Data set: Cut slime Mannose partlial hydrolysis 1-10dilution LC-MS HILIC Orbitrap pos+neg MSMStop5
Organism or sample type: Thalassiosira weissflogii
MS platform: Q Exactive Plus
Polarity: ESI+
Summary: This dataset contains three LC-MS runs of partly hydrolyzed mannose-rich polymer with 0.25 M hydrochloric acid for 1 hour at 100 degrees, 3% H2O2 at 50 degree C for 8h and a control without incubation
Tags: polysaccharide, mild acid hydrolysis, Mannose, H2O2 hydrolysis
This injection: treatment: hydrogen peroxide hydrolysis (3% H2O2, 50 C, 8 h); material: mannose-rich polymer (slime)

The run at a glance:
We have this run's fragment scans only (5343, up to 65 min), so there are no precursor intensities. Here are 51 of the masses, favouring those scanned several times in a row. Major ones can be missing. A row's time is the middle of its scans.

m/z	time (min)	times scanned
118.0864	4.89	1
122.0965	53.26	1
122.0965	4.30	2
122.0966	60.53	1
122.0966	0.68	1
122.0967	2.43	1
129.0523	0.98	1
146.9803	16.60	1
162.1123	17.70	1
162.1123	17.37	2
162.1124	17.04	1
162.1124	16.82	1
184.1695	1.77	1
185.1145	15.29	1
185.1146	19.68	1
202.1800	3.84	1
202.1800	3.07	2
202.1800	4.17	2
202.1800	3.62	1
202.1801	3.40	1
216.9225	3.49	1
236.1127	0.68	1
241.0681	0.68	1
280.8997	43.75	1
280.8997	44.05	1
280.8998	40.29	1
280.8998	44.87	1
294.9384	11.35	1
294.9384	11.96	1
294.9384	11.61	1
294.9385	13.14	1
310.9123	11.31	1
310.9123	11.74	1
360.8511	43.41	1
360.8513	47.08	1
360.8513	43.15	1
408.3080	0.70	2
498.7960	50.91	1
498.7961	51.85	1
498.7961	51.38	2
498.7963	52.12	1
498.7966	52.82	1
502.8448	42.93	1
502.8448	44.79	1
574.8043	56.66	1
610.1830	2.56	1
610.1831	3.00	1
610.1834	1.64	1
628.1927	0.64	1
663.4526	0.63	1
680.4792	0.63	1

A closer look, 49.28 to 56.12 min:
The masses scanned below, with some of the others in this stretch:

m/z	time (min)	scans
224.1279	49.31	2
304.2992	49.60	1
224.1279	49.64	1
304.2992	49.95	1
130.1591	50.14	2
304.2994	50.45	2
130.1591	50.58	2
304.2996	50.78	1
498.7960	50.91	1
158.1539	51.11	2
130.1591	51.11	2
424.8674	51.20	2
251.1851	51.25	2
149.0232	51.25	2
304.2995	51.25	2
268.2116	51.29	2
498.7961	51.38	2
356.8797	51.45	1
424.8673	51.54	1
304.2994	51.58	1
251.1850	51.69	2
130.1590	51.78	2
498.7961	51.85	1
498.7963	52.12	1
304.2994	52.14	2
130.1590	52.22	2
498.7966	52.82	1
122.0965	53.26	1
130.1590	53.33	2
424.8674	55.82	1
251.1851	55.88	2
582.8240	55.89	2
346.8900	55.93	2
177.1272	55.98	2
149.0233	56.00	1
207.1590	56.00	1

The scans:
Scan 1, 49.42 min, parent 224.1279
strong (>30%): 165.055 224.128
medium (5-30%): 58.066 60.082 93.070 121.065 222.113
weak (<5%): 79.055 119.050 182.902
Ion formula C12H18NO3+; adduct and structure open. Confidence 0.99.
Peak assignments:
- 224.128: C12H18NO3+ precursor
- 165.055: C9H9O3+ loss of C3H9N
- 121.065: C8H9O+ loss of C4H9NO2
- 119.050: C8H7O+ loss of C4H11NO2
- 93.070: C7H9+ loss of C5H9NO3
- 79.055: C6H7+ loss of C6H11NO3
- 60.082: C3H10N+ loss of C9H8O3
- 58.066: C3H8N+ loss of C9H10O3

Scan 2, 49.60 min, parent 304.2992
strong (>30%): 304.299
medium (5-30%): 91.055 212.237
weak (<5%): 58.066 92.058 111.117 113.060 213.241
Benzododecinium, CCCCCCCCCCCC[N+](C)(C)Cc1ccccc1 or a close isomer (C21H38N, [M]+). Confidence 0.95. Class: Benzene and substituted derivatives.
Peak assignments:
- 304.299: C21H38N+ precursor
- 212.237: C14H30N+ loss of C7H8
- 111.117: C8H15+ loss of C13H23N
- 91.055: C7H7+
- 58.066: C3H8N+

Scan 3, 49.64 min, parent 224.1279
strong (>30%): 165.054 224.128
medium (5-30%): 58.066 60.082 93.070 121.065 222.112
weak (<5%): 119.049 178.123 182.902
Ion formula C12H18NO3+; adduct and structure open. Confidence 0.99.
Peak assignments:
- 224.128: C12H18NO3+ precursor
- 178.123: C11H16NO+ loss of CH2O2
- 165.054: C9H9O3+ loss of C3H9N
- 121.065: C8H9O+ loss of C4H9NO2
- 119.049: C8H7O+ loss of C4H11NO2
- 93.070: C7H9+ loss of C5H9NO3
- 60.082: C3H10N+ loss of C9H8O3
- 58.066: C3H8N+ loss of C9H10O3

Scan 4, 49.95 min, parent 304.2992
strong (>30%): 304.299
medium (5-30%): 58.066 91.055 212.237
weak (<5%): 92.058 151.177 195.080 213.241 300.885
Benzododecinium, CCCCCCCCCCCC[N+](C)(C)Cc1ccccc1 or a close isomer (C21H38N, [M]+). Confidence 0.95. Class: Benzene and substituted derivatives.
Peak assignments:
- 304.299: C21H38N+ precursor
- 212.237: C14H30N+ loss of C7H8
- 91.055: C7H7+
- 58.066: C3H8N+

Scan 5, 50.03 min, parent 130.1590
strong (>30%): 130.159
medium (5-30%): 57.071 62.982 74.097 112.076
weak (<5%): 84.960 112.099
Ion formula C8H20N+; adduct and structure open. Confidence 0.92. Class: Organonitrogen compounds.
Peak assignments:
- 130.159: C8H20N+ precursor
- 74.097: C4H12N+ loss of C4H8
- 57.071: C4H9+ loss of C4H11N

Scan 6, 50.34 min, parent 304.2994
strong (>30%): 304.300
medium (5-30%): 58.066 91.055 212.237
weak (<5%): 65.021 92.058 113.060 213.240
Benzododecinium, CCCCCCCCCCCC[N+](C)(C)Cc1ccccc1 or a close isomer (C21H38N, [M]+). Confidence 0.95. Class: Benzene and substituted derivatives.
Peak assignments:
- 304.300: C21H38N+ precursor
- 212.237: C14H30N+ loss of C7H8
- 91.055: C7H7+
- 58.066: C3H8N+

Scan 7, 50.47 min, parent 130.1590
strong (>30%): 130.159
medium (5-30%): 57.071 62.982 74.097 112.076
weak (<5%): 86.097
Ion formula C8H20N+; adduct and structure open. Confidence 1.00. Class: Organonitrogen compounds.
Peak assignments:
- 130.159: C8H20N+ precursor
- 86.097: C5H12N+ loss of C3H8
- 74.097: C4H12N+ loss of C4H8
- 57.071: C4H9+ loss of C4H11N

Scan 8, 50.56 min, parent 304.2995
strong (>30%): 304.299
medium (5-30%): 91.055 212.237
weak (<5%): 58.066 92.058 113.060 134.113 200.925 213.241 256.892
Benzododecinium, CCCCCCCCCCCC[N+](C)(C)Cc1ccccc1 or a close isomer (C21H38N, [M]+). Confidence 0.95. Class: Benzene and substituted derivatives.
Peak assignments:
- 304.299: C21H38N+ precursor
- 212.237: C14H30N+ loss of C7H8
- 91.055: C7H7+
- 58.066: C3H8N+

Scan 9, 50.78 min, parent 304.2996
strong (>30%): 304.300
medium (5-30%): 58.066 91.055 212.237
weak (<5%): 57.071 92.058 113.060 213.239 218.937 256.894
Benzododecinium, CCCCCCCCCCCC[N+](C)(C)Cc1ccccc1 or a close isomer (C21H38N, [M]+). Confidence 0.94. Class: Benzene and substituted derivatives.
Peak assignments:
- 304.300: C21H38N+ precursor
- 212.237: C14H30N+ loss of C7H8
- 91.055: C7H7+
- 58.066: C3H8N+
- 57.071: C4H9+

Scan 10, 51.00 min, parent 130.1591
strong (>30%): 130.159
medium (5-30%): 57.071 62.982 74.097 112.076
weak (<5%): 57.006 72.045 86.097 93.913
Ion formula C8H20N+; adduct and structure open. Confidence 0.92. Class: Organonitrogen compounds.
Peak assignments:
- 130.159: C8H20N+ precursor
- 86.097: C5H12N+ loss of C3H8
- 74.097: C4H12N+ loss of C4H8
- 57.071: C4H9+ loss of C4H11N

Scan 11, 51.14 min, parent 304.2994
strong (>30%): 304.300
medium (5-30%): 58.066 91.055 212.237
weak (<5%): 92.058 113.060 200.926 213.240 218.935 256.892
Benzododecinium, CCCCCCCCCCCC[N+](C)(C)Cc1ccccc1 or a close isomer (C21H38N, [M]+). Confidence 0.93. Class: Benzene and substituted derivatives.
Peak assignments:
- 304.300: C21H38N+ precursor
- 212.237: C14H30N+ loss of C7H8
- 91.055: C7H7+
- 58.066: C3H8N+

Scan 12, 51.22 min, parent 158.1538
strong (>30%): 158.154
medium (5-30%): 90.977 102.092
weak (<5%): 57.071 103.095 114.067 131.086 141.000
C9H20NO+; most likely C9H19NO as [M+H]+. No structure assigned. Confidence 0.99.
Peak assignments:
- 158.154: C9H20NO+ precursor
- 102.092: C5H12NO+ loss of C4H8
- 57.071: C4H9+ loss of C5H11NO

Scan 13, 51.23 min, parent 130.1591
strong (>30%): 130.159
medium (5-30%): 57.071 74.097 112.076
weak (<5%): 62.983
Ion formula C8H20N+; adduct and structure open. Confidence 1.00. Class: Organonitrogen compounds.
Peak assignments:
- 130.159: C8H20N+ precursor
- 74.097: C4H12N+ loss of C4H8
- 57.071: C4H9+ loss of C4H11N

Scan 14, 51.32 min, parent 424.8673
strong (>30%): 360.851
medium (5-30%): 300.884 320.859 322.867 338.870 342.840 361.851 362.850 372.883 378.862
Likely inorganic or metal-containing ion. Confidence 0.80.

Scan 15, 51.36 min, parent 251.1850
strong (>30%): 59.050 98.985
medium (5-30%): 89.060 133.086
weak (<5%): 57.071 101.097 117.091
Ion formula C12H27O5+; adduct and structure open. Some main peaks are unassigned, so the spectrum may be mixed.

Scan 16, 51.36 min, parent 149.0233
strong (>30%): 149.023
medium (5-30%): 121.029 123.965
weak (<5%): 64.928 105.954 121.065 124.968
Ion formula C8H5O3+; adduct and structure open.

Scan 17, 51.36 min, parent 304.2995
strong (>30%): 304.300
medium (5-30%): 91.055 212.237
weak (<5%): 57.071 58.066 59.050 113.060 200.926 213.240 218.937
Benzododecinium, CCCCCCCCCCCC[N+](C)(C)Cc1ccccc1 or a close isomer (C21H38N, [M]+). Confidence 0.92. Class: Benzene and substituted derivatives.
Peak assignments:
- 304.300: C21H38N+ precursor
- 212.237: C14H30N+ loss of C7H8
- 91.055: C7H7+
- 58.066: C3H8N+
- 57.071: C4H9+

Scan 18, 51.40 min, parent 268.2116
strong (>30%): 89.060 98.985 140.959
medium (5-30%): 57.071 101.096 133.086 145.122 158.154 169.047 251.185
Likely Tetraethyleneglycol monobutyl ether, CCCCOCCOCCOCCOCCO or a close isomer (C12H26O5, [M+NH4]+). Confidence 0.88. Class: Organooxygen compounds.
Structure candidates for C12H26O5 [M+NH4]+, most likely first:
- Tetraethyleneglycol monobutyl ether, CCCCOCCOCCOCCOCCO: 0.42
- not listed: 0.58
Peak assignments:
- 251.185: C12H27O5+ loss of NH3
- 158.154: C9H20NO+
- 145.122: C8H17O2+
- 133.086: C6H13O3+
- 101.096: C6H13O+
- 89.060: C4H9O2+
- 57.071: C4H9+

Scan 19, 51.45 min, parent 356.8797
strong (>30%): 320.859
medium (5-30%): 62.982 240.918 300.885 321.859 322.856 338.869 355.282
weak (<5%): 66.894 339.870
Likely inorganic or metal-containing ion. Confidence 0.80.

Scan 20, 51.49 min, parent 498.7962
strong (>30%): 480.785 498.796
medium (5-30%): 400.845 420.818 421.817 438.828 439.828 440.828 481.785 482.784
Likely inorganic or metal-containing ion. Confidence 0.80.

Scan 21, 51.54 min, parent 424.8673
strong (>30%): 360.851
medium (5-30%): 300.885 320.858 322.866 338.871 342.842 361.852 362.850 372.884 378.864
Likely inorganic or metal-containing ion. Confidence 0.80.

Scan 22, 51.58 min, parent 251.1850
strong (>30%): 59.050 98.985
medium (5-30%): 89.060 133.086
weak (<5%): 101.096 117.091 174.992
Ion formula C12H27O5+; adduct and structure open. Some main peaks are unassigned, so the spectrum may be mixed.

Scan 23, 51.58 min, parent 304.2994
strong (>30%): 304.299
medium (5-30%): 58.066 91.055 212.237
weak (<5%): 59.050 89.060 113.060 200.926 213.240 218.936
Benzododecinium, CCCCCCCCCCCC[N+](C)(C)Cc1ccccc1 or a close isomer (C21H38N, [M]+). Confidence 0.93. Class: Benzene and substituted derivatives.
Peak assignments:
- 304.299: C21H38N+ precursor
- 212.237: C14H30N+ loss of C7H8
- 91.055: C7H7+
- 58.066: C3H8N+

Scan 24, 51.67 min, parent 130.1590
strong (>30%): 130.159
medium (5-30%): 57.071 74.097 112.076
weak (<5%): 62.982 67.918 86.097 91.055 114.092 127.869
Ion formula C8H20N+; adduct and structure open. Confidence 0.92. Class: Organonitrogen compounds.
Peak assignments:
- 130.159: C8H20N+ precursor
- 86.097: C5H12N+ loss of C3H8
- 74.097: C4H12N+ loss of C4H8
- 57.071: C4H9+ loss of C4H11N

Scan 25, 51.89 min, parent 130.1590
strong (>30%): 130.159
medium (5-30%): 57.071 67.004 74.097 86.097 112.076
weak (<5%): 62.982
Ion formula C8H20N+; adduct and structure open. Confidence 0.92. Class: Organonitrogen compounds.
Peak assignments:
- 130.159: C8H20N+ precursor
- 86.097: C5H12N+ loss of C3H8
- 74.097: C4H12N+ loss of C4H8
- 57.071: C4H9+ loss of C4H11N

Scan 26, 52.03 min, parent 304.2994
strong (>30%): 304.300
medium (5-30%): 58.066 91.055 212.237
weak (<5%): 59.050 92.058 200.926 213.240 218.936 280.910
Benzododecinium, CCCCCCCCCCCC[N+](C)(C)Cc1ccccc1 or a close isomer (C21H38N, [M]+). Confidence 0.93. Class: Benzene and substituted derivatives.
Peak assignments:
- 304.300: C21H38N+ precursor
- 212.237: C14H30N+ loss of C7H8
- 91.055: C7H7+
- 58.066: C3H8N+

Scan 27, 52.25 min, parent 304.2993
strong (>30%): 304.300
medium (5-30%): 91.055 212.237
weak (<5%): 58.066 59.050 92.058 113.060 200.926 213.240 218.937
Benzododecinium, CCCCCCCCCCCC[N+](C)(C)Cc1ccccc1 or a close isomer (C21H38N, [M]+). Confidence 0.94. Class: Benzene and substituted derivatives.
Peak assignments:
- 304.300: C21H38N+ precursor
- 212.237: C14H30N+ loss of C7H8
- 91.055: C7H7+
- 58.066: C3H8N+

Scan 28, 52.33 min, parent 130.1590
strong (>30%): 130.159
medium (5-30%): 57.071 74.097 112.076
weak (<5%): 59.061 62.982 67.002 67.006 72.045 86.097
Ion formula C8H20N+; adduct and structure open. Confidence 0.92. Class: Organonitrogen compounds.
Peak assignments:
- 130.159: C8H20N+ precursor
- 86.097: C5H12N+ loss of C3H8
- 74.097: C4H12N+ loss of C4H8
- 57.071: C4H9+ loss of C4H11N

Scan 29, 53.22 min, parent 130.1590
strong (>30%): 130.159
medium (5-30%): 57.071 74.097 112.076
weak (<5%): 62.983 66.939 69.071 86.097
Ion formula C8H20N+; adduct and structure open. Confidence 0.92. Class: Organonitrogen compounds.
Peak assignments:
- 130.159: C8H20N+ precursor
- 74.097: C4H12N+ loss of C4H8
- 57.071: C4H9+ loss of C4H11N

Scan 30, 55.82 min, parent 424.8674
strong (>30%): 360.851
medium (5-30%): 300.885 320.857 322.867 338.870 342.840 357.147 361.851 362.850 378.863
Likely inorganic or metal-containing ion. Confidence 0.80.

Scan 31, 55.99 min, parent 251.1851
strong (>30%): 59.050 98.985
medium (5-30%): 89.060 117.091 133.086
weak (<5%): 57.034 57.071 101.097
Ion formula C12H27O5+; adduct and structure open. Some main peaks are unassigned, so the spectrum may be mixed.

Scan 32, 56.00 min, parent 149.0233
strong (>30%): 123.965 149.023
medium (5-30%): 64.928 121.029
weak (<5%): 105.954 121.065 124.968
Ion formula C8H5O3+; adduct and structure open.

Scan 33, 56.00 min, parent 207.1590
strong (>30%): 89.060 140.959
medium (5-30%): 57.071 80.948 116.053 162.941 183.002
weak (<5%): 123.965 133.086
Ion formula C10H23O4+; adduct and structure open. Some main peaks are unassigned, so the spectrum may be mixed.

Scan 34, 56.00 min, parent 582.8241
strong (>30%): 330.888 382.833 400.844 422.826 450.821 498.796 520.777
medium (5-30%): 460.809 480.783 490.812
Likely inorganic or metal-containing ion. Confidence 0.80.

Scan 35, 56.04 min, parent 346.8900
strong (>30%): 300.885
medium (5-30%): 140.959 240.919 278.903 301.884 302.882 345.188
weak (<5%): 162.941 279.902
Reads as salt cluster ion (C4H5O8ClNa4K+). Confidence 0.68.

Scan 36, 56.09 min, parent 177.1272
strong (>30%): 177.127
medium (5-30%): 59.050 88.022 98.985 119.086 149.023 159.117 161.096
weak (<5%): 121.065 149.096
C12H17O+; most likely C12H16O as [M+H]+. No structure assigned. Confidence 0.89.
Peak assignments:
- 177.127: C12H17O+ precursor
- 161.096: C11H13O+ loss of CH4
- 159.117: C12H15+ loss of H2O
- 149.096: C10H13O+ loss of C2H4
- 121.065: C8H9O+ loss of C4H8
- 119.086: C9H11+ loss of C3H6O
- 59.050: C3H7O+ loss of C9H10

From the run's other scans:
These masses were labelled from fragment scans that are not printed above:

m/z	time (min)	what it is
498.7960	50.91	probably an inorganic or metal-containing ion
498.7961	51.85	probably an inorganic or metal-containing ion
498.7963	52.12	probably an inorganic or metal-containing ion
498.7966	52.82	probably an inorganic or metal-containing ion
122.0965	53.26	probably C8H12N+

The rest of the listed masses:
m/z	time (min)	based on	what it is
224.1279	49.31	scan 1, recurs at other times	C12H18NO3+ (perhaps background, or a peak's tail)
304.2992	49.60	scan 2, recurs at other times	Benzododecinium or an isomer, C21H38N [M]+, usually a lab contaminant (perhaps background, or a peak's tail)
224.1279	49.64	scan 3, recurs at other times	C12H18NO3+ (perhaps background, or a peak's tail)
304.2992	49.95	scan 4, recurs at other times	Benzododecinium or an isomer, C21H38N [M]+, usually a lab contaminant (perhaps background, or a peak's tail)
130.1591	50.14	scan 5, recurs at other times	C8H20N+ (perhaps background, or a peak's tail)
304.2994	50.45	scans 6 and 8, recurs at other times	Benzododecinium or an isomer, C21H38N [M]+, usually a lab contaminant (perhaps background, or a peak's tail)
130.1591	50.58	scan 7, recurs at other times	C8H20N+ (perhaps background, or a peak's tail)
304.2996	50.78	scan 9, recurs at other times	Benzododecinium or an isomer, C21H38N [M]+, usually a lab contaminant (perhaps background, or a peak's tail)
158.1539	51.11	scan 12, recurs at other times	probably C9H19NO [M+H]+ (perhaps background, or a peak's tail)
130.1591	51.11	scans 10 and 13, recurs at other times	C8H20N+ (perhaps background, or a peak's tail)
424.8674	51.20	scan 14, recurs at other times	probably an inorganic or metal-containing ion (perhaps background, or a peak's tail)
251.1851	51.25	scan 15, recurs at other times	probably C12H27O5+ (the spectrum may be mixed) (perhaps background, or a peak's tail)
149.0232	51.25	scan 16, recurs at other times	probably C8H5O3+ (perhaps background, or a peak's tail)
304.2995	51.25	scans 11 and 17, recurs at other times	Benzododecinium or an isomer, C21H38N [M]+, usually a lab contaminant (perhaps background, or a peak's tail)
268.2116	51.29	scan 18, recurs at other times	likely Tetraethyleneglycol monobutyl ether or an isomer, C12H26O5 [M+NH4]+, usually a lab contaminant (perhaps background, or a peak's tail)
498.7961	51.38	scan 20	probably an inorganic or metal-containing ion
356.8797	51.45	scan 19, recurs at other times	probably an inorganic or metal-containing ion (perhaps background, or a peak's tail)
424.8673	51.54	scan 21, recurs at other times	probably an inorganic or metal-containing ion (perhaps background, or a peak's tail)
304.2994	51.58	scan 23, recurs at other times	Benzododecinium or an isomer, C21H38N [M]+, usually a lab contaminant (perhaps background, or a peak's tail)
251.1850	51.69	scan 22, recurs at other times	probably C12H27O5+ (the spectrum may be mixed) (perhaps background, or a peak's tail)
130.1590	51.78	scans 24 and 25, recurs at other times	C8H20N+ (perhaps background, or a peak's tail)
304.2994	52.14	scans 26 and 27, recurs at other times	Benzododecinium or an isomer, C21H38N [M]+, usually a lab contaminant (perhaps background, or a peak's tail)
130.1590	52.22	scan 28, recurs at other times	C8H20N+ (perhaps background, or a peak's tail)
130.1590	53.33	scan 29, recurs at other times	C8H20N+ (perhaps background, or a peak's tail)
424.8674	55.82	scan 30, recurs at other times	probably an inorganic or metal-containing ion (perhaps background, or a peak's tail)
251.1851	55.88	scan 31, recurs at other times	probably C12H27O5+ (the spectrum may be mixed) (perhaps background, or a peak's tail)
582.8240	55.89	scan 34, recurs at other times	probably an inorganic or metal-containing ion (perhaps background, or a peak's tail)
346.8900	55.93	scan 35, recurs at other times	probably a salt cluster ion (perhaps background, or a peak's tail)
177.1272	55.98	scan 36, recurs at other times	probably C12H16O [M+H]+ (perhaps background, or a peak's tail)
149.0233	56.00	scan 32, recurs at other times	probably C8H5O3+ (perhaps background, or a peak's tail)
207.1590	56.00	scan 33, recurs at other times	probably C10H23O4+ (the spectrum may be mixed) (perhaps background, or a peak's tail)